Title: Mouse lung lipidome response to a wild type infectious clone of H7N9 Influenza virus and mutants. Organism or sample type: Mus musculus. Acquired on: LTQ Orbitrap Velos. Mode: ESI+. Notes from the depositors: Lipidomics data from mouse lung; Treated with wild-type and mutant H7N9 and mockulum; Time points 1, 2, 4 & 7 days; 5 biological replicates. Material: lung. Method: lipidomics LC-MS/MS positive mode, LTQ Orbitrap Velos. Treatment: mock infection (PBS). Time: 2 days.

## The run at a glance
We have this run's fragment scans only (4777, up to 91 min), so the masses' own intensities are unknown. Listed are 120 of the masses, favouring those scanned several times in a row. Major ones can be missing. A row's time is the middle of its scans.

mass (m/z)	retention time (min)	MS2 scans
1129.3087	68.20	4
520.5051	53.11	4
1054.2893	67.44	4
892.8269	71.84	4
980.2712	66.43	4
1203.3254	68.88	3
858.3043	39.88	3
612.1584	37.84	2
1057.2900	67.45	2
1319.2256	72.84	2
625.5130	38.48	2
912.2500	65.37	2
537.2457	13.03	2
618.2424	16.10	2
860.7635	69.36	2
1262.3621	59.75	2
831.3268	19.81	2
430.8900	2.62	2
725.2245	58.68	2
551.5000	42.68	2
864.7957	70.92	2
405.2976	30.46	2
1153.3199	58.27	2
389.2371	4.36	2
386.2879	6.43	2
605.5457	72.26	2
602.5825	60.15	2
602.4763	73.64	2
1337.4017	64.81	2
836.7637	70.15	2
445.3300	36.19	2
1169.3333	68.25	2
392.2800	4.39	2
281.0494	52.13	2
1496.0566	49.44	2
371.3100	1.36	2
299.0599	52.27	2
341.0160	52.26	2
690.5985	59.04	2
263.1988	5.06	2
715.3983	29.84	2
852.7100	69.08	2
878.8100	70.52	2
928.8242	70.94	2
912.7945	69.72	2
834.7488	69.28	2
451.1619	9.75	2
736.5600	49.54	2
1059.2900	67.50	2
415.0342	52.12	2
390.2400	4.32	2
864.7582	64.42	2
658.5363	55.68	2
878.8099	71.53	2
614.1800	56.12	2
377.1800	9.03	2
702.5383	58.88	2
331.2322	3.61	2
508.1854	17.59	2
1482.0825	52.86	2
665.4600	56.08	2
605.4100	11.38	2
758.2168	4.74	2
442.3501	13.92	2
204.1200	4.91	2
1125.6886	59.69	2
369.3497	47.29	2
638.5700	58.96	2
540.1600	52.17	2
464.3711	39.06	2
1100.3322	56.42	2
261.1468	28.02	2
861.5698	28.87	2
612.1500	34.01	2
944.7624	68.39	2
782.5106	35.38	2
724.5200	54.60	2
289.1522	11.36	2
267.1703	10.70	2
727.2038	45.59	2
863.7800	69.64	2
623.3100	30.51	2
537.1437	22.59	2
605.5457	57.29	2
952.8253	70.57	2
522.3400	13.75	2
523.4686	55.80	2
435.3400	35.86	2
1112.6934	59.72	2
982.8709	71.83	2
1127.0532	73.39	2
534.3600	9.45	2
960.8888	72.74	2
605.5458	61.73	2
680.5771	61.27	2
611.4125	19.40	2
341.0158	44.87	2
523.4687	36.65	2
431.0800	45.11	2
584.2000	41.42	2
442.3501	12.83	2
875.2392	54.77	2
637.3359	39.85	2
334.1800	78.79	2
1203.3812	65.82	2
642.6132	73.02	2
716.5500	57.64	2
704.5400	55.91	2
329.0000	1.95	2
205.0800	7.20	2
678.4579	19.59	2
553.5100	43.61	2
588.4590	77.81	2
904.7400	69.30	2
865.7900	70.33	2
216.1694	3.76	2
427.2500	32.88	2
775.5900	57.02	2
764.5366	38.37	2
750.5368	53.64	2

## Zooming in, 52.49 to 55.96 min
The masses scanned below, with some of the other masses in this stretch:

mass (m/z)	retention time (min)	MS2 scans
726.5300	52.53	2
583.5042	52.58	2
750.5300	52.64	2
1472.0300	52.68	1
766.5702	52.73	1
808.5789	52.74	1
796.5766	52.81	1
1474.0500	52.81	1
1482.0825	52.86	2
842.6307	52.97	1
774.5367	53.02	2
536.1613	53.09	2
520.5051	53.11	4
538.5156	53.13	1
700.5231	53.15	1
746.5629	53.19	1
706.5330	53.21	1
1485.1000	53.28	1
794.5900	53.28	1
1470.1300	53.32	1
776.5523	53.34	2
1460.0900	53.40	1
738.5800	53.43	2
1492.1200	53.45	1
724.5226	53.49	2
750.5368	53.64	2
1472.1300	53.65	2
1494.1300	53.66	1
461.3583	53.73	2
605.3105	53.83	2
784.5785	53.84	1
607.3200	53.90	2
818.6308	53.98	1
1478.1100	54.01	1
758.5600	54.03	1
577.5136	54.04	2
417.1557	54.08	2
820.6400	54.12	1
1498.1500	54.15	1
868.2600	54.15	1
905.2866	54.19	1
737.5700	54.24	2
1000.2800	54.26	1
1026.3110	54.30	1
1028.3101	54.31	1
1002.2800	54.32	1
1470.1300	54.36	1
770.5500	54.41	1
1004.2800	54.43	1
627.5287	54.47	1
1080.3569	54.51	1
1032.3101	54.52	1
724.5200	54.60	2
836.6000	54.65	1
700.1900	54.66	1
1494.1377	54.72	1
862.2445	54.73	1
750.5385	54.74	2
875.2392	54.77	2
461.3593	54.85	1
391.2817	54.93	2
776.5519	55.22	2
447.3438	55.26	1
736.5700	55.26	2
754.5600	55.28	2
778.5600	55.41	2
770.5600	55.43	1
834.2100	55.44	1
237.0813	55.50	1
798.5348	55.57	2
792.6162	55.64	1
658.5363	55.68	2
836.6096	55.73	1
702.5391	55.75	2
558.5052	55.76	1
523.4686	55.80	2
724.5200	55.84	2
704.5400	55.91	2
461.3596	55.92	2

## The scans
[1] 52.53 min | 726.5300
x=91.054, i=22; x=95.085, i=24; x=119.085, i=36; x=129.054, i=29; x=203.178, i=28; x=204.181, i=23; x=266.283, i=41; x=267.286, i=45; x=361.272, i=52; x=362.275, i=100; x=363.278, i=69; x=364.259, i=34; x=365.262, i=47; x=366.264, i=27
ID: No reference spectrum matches. Formula: undetermined. By mass alone: 129.054 C6H9O3+, 119.085 C9H11+, 95.085 C7H11+, 91.054 C7H7+. Often a marker: 91.054 (benzyl or tropylium); isomers are possible.

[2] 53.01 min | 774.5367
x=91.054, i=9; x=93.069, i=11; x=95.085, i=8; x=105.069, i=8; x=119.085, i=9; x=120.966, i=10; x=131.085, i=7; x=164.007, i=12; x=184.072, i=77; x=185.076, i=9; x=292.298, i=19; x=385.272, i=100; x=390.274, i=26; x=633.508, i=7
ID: Ion formula C45H77NO7P+; adduct and structure open. Confidence 1.00. Class: Glycerophospholipids.
Peak formulas, by exact mass: 390.274 C20H41NO4P+ | 385.272 C25H37O3+ | 292.298 C20H38N+ | 184.072 C5H15NO4P+ | 131.085 C10H11+ | 119.085 C9H11+ | 105.069 C8H9+ | 95.085 C7H11+ | 93.069 C7H9+ | 91.054 C7H7+

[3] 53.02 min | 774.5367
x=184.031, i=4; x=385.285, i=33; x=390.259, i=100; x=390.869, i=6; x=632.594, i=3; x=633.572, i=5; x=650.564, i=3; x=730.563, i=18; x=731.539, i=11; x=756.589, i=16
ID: Ion formula C45H77NO7P+; adduct and structure open. A better scan would help confirm this.

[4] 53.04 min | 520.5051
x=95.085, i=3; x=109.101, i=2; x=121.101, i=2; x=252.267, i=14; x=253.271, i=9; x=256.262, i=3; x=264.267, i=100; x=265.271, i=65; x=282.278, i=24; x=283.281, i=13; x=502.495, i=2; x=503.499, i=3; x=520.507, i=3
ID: [M+H-H2O]+ of Cer 18:1;O2/16:0, C34H67NO3 (rule-based lipid annotation). Double-bond positions are not determined.
Peak formulas, by exact mass: 520.507 precursor | 282.278 C18H36NO+ | 264.267 C18H34N+ | 252.267 C17H34N+

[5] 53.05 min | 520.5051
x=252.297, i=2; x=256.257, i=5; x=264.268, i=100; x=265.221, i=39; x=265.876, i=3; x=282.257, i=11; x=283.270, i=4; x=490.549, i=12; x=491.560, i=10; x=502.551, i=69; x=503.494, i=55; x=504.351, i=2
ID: Lipid: Cer 18:1;O2/16:0 (C34H67NO3, [M+H-H2O]+). Double-bond positions are not determined.
Peak formulas, by exact mass: 264.268 C18H34N+

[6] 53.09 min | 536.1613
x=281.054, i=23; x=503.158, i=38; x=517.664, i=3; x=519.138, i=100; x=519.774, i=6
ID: Reads as siloxane background ion. A better scan would help confirm this. Confidence 0.93.

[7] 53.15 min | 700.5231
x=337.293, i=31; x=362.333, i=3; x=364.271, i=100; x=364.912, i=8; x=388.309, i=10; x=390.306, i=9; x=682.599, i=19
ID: Ion formula C39H75NO7P+; adduct and structure open. Confidence 0.96. Class: Glycerophospholipids. A better scan would help confirm this.

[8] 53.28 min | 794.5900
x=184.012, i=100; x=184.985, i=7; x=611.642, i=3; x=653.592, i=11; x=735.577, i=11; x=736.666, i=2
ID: Tentative composition C46H83NO7P+. What was isolated is the M+2 isotope of that ion. Confidence 0.51.

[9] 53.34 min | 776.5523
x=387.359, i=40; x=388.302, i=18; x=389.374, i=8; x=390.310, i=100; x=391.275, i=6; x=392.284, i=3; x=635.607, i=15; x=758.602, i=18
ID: Probably PE 40:5, C45H80NO8P, as [M+H-H2O]+. Confidence 0.73.
Peak formulas, by exact mass: 390.310 C21H45NO3P+ | 387.359 C27H47O+

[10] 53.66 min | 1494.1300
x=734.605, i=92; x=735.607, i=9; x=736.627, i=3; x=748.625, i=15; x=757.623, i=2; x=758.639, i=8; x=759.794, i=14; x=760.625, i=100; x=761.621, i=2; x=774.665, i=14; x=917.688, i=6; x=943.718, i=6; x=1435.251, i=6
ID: Tentative composition C80H164N2NaO16P2+. Another ion of the same compound would help confirm this. Some main peaks are unassigned, so the spectrum may be mixed.

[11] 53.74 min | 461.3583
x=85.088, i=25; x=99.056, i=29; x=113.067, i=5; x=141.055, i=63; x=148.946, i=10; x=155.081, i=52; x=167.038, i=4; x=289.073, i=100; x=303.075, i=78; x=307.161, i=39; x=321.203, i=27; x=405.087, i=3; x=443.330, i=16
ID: Tentative composition C29H49O4+. A better scan would help confirm this. Some main peaks are unassigned, so the spectrum may be mixed.

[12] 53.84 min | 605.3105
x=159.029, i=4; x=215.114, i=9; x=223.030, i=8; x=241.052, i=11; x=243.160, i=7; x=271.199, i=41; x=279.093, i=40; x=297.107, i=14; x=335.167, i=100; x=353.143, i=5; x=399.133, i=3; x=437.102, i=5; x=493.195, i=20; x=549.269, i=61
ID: Ion formula C33H51O6P2+; adduct and structure open. A better scan would help confirm this.

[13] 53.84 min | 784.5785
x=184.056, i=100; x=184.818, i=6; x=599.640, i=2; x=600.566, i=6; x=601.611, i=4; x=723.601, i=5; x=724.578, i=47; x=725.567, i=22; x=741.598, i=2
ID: Tentative composition C44H83NO8P+. A better scan would help confirm this.

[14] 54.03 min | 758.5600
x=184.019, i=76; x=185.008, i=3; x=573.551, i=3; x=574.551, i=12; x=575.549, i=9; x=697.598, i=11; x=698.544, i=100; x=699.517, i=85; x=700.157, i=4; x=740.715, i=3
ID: Tentative composition C40H82NNaO8P+. Another ion of the same compound would help confirm this.

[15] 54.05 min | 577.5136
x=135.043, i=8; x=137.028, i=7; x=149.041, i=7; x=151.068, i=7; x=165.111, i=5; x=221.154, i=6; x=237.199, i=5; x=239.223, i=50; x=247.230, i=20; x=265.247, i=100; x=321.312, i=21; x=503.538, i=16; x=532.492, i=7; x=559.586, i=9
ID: Ion formula C37H69O4+; adduct and structure open. A better scan would help confirm this.

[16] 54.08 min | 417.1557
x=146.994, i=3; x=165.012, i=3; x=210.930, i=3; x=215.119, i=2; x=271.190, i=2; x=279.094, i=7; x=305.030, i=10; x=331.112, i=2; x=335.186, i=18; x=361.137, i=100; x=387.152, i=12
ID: Ion formula C19H31O6P2+; adduct and structure open. A better scan would help confirm this. Some main peaks are unassigned, so the spectrum may be mixed.

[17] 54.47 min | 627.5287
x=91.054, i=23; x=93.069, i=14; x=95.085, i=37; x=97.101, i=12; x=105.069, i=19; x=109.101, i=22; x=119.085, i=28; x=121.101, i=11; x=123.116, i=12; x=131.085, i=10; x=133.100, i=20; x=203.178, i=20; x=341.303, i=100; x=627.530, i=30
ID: Tentative composition C41H71O4+.
Peak formulas, by exact mass: 627.530 precursor | 341.303 C21H41O3+ | 203.178 C15H23+ | 133.100 C10H13+ | 131.085 C10H11+ | 123.116 C9H15+ | 121.101 C9H13+ | 119.085 C9H11+ | 109.101 C8H13+ | 105.069 C8H9+ | 97.101 C7H13+ | 95.085 C7H11+ | 93.069 C7H9+ | 91.054 C7H7+

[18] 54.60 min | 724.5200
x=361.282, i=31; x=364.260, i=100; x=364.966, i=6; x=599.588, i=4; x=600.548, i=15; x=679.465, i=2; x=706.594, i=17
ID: Ion formula C41H75NO7P+; adduct and structure open. Confidence 0.97. Class: Glycerophospholipids. A better scan would help confirm this.
Peak formulas, by exact mass: 364.260 C18H39NO4P+

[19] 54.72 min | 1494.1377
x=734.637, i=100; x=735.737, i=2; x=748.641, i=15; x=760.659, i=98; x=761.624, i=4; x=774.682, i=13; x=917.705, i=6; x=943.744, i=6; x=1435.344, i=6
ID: Tentative composition C80H164N2NaO16P2+. Another ion of the same compound would help confirm this. Some main peaks are unassigned, so the spectrum may be mixed.

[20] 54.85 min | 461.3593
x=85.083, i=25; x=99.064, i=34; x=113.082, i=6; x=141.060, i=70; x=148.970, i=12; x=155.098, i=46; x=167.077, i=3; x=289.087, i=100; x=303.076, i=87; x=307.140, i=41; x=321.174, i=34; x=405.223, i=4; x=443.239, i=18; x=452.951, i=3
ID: Tentative composition C29H49O4+. A better scan would help confirm this. Some main peaks are unassigned, so the spectrum may be mixed.

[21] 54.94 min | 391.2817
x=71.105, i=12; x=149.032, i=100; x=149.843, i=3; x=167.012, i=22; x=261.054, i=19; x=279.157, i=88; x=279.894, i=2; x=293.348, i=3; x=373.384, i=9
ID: C24H39O4+; most likely C24H38O4 as [M+H]+. No structure assigned. Some main peaks are unassigned, so the spectrum may be mixed.

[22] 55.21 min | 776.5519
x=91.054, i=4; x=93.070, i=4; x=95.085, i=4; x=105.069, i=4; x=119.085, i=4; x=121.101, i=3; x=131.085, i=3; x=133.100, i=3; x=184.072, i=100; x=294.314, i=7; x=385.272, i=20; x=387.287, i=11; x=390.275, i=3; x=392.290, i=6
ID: Tentative composition C45H79NO7P+. Confidence 0.85. Class: Glycerophospholipids.
Peak formulas, by exact mass: 392.290 C20H43NO4P+ | 387.287 C25H39O3+ | 385.272 C25H37O3+ | 294.314 C20H40N+ | 184.072 C5H15NO4P+ | 119.085 C9H11+

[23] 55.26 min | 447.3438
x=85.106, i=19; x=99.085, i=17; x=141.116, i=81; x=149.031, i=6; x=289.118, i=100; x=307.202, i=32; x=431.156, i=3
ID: Tentative composition C28H47O4+. A better scan would help confirm this. Some main peaks are unassigned, so the spectrum may be mixed.

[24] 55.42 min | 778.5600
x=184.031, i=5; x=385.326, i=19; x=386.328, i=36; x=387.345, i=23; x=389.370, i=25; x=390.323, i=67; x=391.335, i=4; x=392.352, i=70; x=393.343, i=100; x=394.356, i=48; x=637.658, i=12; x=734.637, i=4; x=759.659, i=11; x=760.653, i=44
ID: Tentative composition C45H79NO7P+. What was isolated is the M+2 isotope of that ion.

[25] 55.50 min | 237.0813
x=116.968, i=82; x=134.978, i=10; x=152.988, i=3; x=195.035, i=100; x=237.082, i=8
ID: Reads as inorganic or metal-containing ion. Confidence 0.93.

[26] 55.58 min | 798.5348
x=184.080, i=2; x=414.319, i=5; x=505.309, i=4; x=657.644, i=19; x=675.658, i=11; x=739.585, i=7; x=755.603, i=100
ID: Ion formula C45H78NNaO7P+; adduct and structure open. A better scan would help confirm this. Some main peaks are unassigned, so the spectrum may be mixed.

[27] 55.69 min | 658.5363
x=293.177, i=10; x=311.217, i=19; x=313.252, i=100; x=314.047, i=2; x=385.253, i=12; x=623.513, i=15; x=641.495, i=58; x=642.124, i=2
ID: Tentative composition C41H72NO5+.

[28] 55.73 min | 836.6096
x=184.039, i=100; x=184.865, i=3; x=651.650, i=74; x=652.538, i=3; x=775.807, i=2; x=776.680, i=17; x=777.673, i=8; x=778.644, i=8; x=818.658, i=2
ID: C48H87NO8P+; most likely C48H86NO8P as [M+H]+. No structure assigned. Confidence 0.71.
Peak formulas, by exact mass: 184.039 C11H6NO2+

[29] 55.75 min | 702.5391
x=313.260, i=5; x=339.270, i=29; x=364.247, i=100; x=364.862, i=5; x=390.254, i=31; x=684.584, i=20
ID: C39H77NO7P+; most likely C39H76NO7P as [M+H]+. No structure assigned. Confidence 0.92. Class: Glycerophospholipids. A better scan would help confirm this.
Peak formulas, by exact mass: 364.247 C21H34NO4+

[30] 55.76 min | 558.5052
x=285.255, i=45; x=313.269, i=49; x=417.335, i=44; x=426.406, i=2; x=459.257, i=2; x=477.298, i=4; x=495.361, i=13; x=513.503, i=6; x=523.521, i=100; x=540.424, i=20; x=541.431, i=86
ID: Tentative composition C33H68NO5+. Some main peaks are unassigned, so the spectrum may be mixed.

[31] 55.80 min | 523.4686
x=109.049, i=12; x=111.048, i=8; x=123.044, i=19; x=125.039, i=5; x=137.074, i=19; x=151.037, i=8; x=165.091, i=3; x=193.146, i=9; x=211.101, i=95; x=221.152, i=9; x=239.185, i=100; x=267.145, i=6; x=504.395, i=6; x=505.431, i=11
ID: Ion formula C33H63O4+; adduct and structure open. A better scan would help confirm this.

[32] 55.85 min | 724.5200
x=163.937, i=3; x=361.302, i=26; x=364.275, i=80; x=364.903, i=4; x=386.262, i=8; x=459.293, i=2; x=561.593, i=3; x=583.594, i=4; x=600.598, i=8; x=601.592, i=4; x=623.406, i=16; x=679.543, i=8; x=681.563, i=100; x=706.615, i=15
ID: Ion formula C39H76NNaO7P+; adduct and structure open. A better scan would help confirm this.

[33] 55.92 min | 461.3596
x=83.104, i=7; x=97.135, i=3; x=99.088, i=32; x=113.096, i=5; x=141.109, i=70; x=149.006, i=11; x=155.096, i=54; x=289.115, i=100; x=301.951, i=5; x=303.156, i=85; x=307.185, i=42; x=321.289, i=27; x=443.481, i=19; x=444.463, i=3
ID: Ion formula C29H49O4+; adduct and structure open. A better scan would help confirm this. Some main peaks are unassigned, so the spectrum may be mixed.

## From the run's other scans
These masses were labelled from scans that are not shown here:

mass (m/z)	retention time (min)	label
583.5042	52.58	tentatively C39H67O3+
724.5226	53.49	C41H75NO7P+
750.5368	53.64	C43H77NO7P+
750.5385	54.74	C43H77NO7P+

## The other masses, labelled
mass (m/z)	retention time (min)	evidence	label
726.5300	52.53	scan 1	unlabelled
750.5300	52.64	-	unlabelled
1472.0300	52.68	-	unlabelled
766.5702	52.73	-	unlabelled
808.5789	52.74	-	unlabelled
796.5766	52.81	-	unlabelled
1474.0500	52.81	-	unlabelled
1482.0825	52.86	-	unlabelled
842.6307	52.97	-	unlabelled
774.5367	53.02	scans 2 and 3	C45H77NO7P+
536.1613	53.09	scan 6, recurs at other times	probably a siloxane background ion (perhaps background, or a peak's tail)
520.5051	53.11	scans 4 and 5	Cer 18:1;O2/16:0, C34H67NO3 [M+H-H2O]+
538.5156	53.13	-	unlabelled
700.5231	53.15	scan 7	probably C39H75NO7P+
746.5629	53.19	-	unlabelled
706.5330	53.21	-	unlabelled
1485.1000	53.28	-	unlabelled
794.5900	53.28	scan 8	perhaps an isotope peak of C46H83NO7P+
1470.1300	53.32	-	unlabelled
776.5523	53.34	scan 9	likely PE 40:5, C45H80NO8P [M+H-H2O]+
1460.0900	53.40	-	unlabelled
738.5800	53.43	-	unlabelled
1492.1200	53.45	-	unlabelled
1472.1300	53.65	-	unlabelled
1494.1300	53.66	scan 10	tentatively C80H164N2NaO16P2+ (the spectrum may be mixed)
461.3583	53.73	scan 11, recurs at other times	tentatively C29H49O4+ (the spectrum may be mixed) (perhaps background, or a peak's tail)
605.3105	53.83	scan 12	probably C33H51O6P2+
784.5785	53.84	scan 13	tentatively C44H83NO8P+
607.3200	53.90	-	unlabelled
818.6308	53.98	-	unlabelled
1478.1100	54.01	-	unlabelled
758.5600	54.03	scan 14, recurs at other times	tentatively C40H82NNaO8P+ (perhaps background, or a peak's tail)
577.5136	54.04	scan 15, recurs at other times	probably C37H69O4+ (perhaps background, or a peak's tail)
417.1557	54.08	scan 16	probably C19H31O6P2+ (the spectrum may be mixed)
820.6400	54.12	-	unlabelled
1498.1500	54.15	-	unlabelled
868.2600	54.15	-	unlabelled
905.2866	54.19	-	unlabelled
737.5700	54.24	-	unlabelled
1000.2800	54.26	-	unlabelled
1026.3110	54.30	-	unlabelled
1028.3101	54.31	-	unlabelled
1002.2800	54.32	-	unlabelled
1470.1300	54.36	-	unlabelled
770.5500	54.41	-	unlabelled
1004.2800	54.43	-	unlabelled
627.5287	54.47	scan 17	tentatively C41H71O4+
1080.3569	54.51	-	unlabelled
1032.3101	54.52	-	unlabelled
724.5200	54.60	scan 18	probably C41H75NO7P+
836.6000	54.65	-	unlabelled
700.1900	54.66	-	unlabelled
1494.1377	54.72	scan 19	tentatively C80H164N2NaO16P2+ (the spectrum may be mixed)
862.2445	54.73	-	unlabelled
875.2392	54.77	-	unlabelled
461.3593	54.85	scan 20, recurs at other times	tentatively C29H49O4+ (the spectrum may be mixed) (perhaps background, or a peak's tail)
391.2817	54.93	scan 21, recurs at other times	probably C24H38O4 [M+H]+ (the spectrum may be mixed) (perhaps background, or a peak's tail)
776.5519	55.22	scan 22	tentatively C45H79NO7P+
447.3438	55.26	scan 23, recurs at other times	tentatively C28H47O4+ (the spectrum may be mixed) (perhaps background, or a peak's tail)
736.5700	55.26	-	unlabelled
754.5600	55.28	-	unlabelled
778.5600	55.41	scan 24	perhaps an isotope peak of C45H79NO7P+
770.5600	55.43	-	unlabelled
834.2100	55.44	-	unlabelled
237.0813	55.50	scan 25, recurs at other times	probably an inorganic or metal-containing ion (perhaps background, or a peak's tail)
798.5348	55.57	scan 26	probably C45H78NNaO7P+ (the spectrum may be mixed)
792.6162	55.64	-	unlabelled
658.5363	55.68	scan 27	tentatively C41H72NO5+
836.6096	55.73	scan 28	probably C48H86NO8P [M+H]+
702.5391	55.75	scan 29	probably C39H76NO7P [M+H]+
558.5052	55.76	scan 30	tentatively C33H68NO5+ (the spectrum may be mixed)
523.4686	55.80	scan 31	probably C33H63O4+
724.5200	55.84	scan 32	probably C39H76NNaO7P+
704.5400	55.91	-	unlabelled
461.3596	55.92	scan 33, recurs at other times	probably C29H49O4+ (the spectrum may be mixed) (perhaps background, or a peak's tail)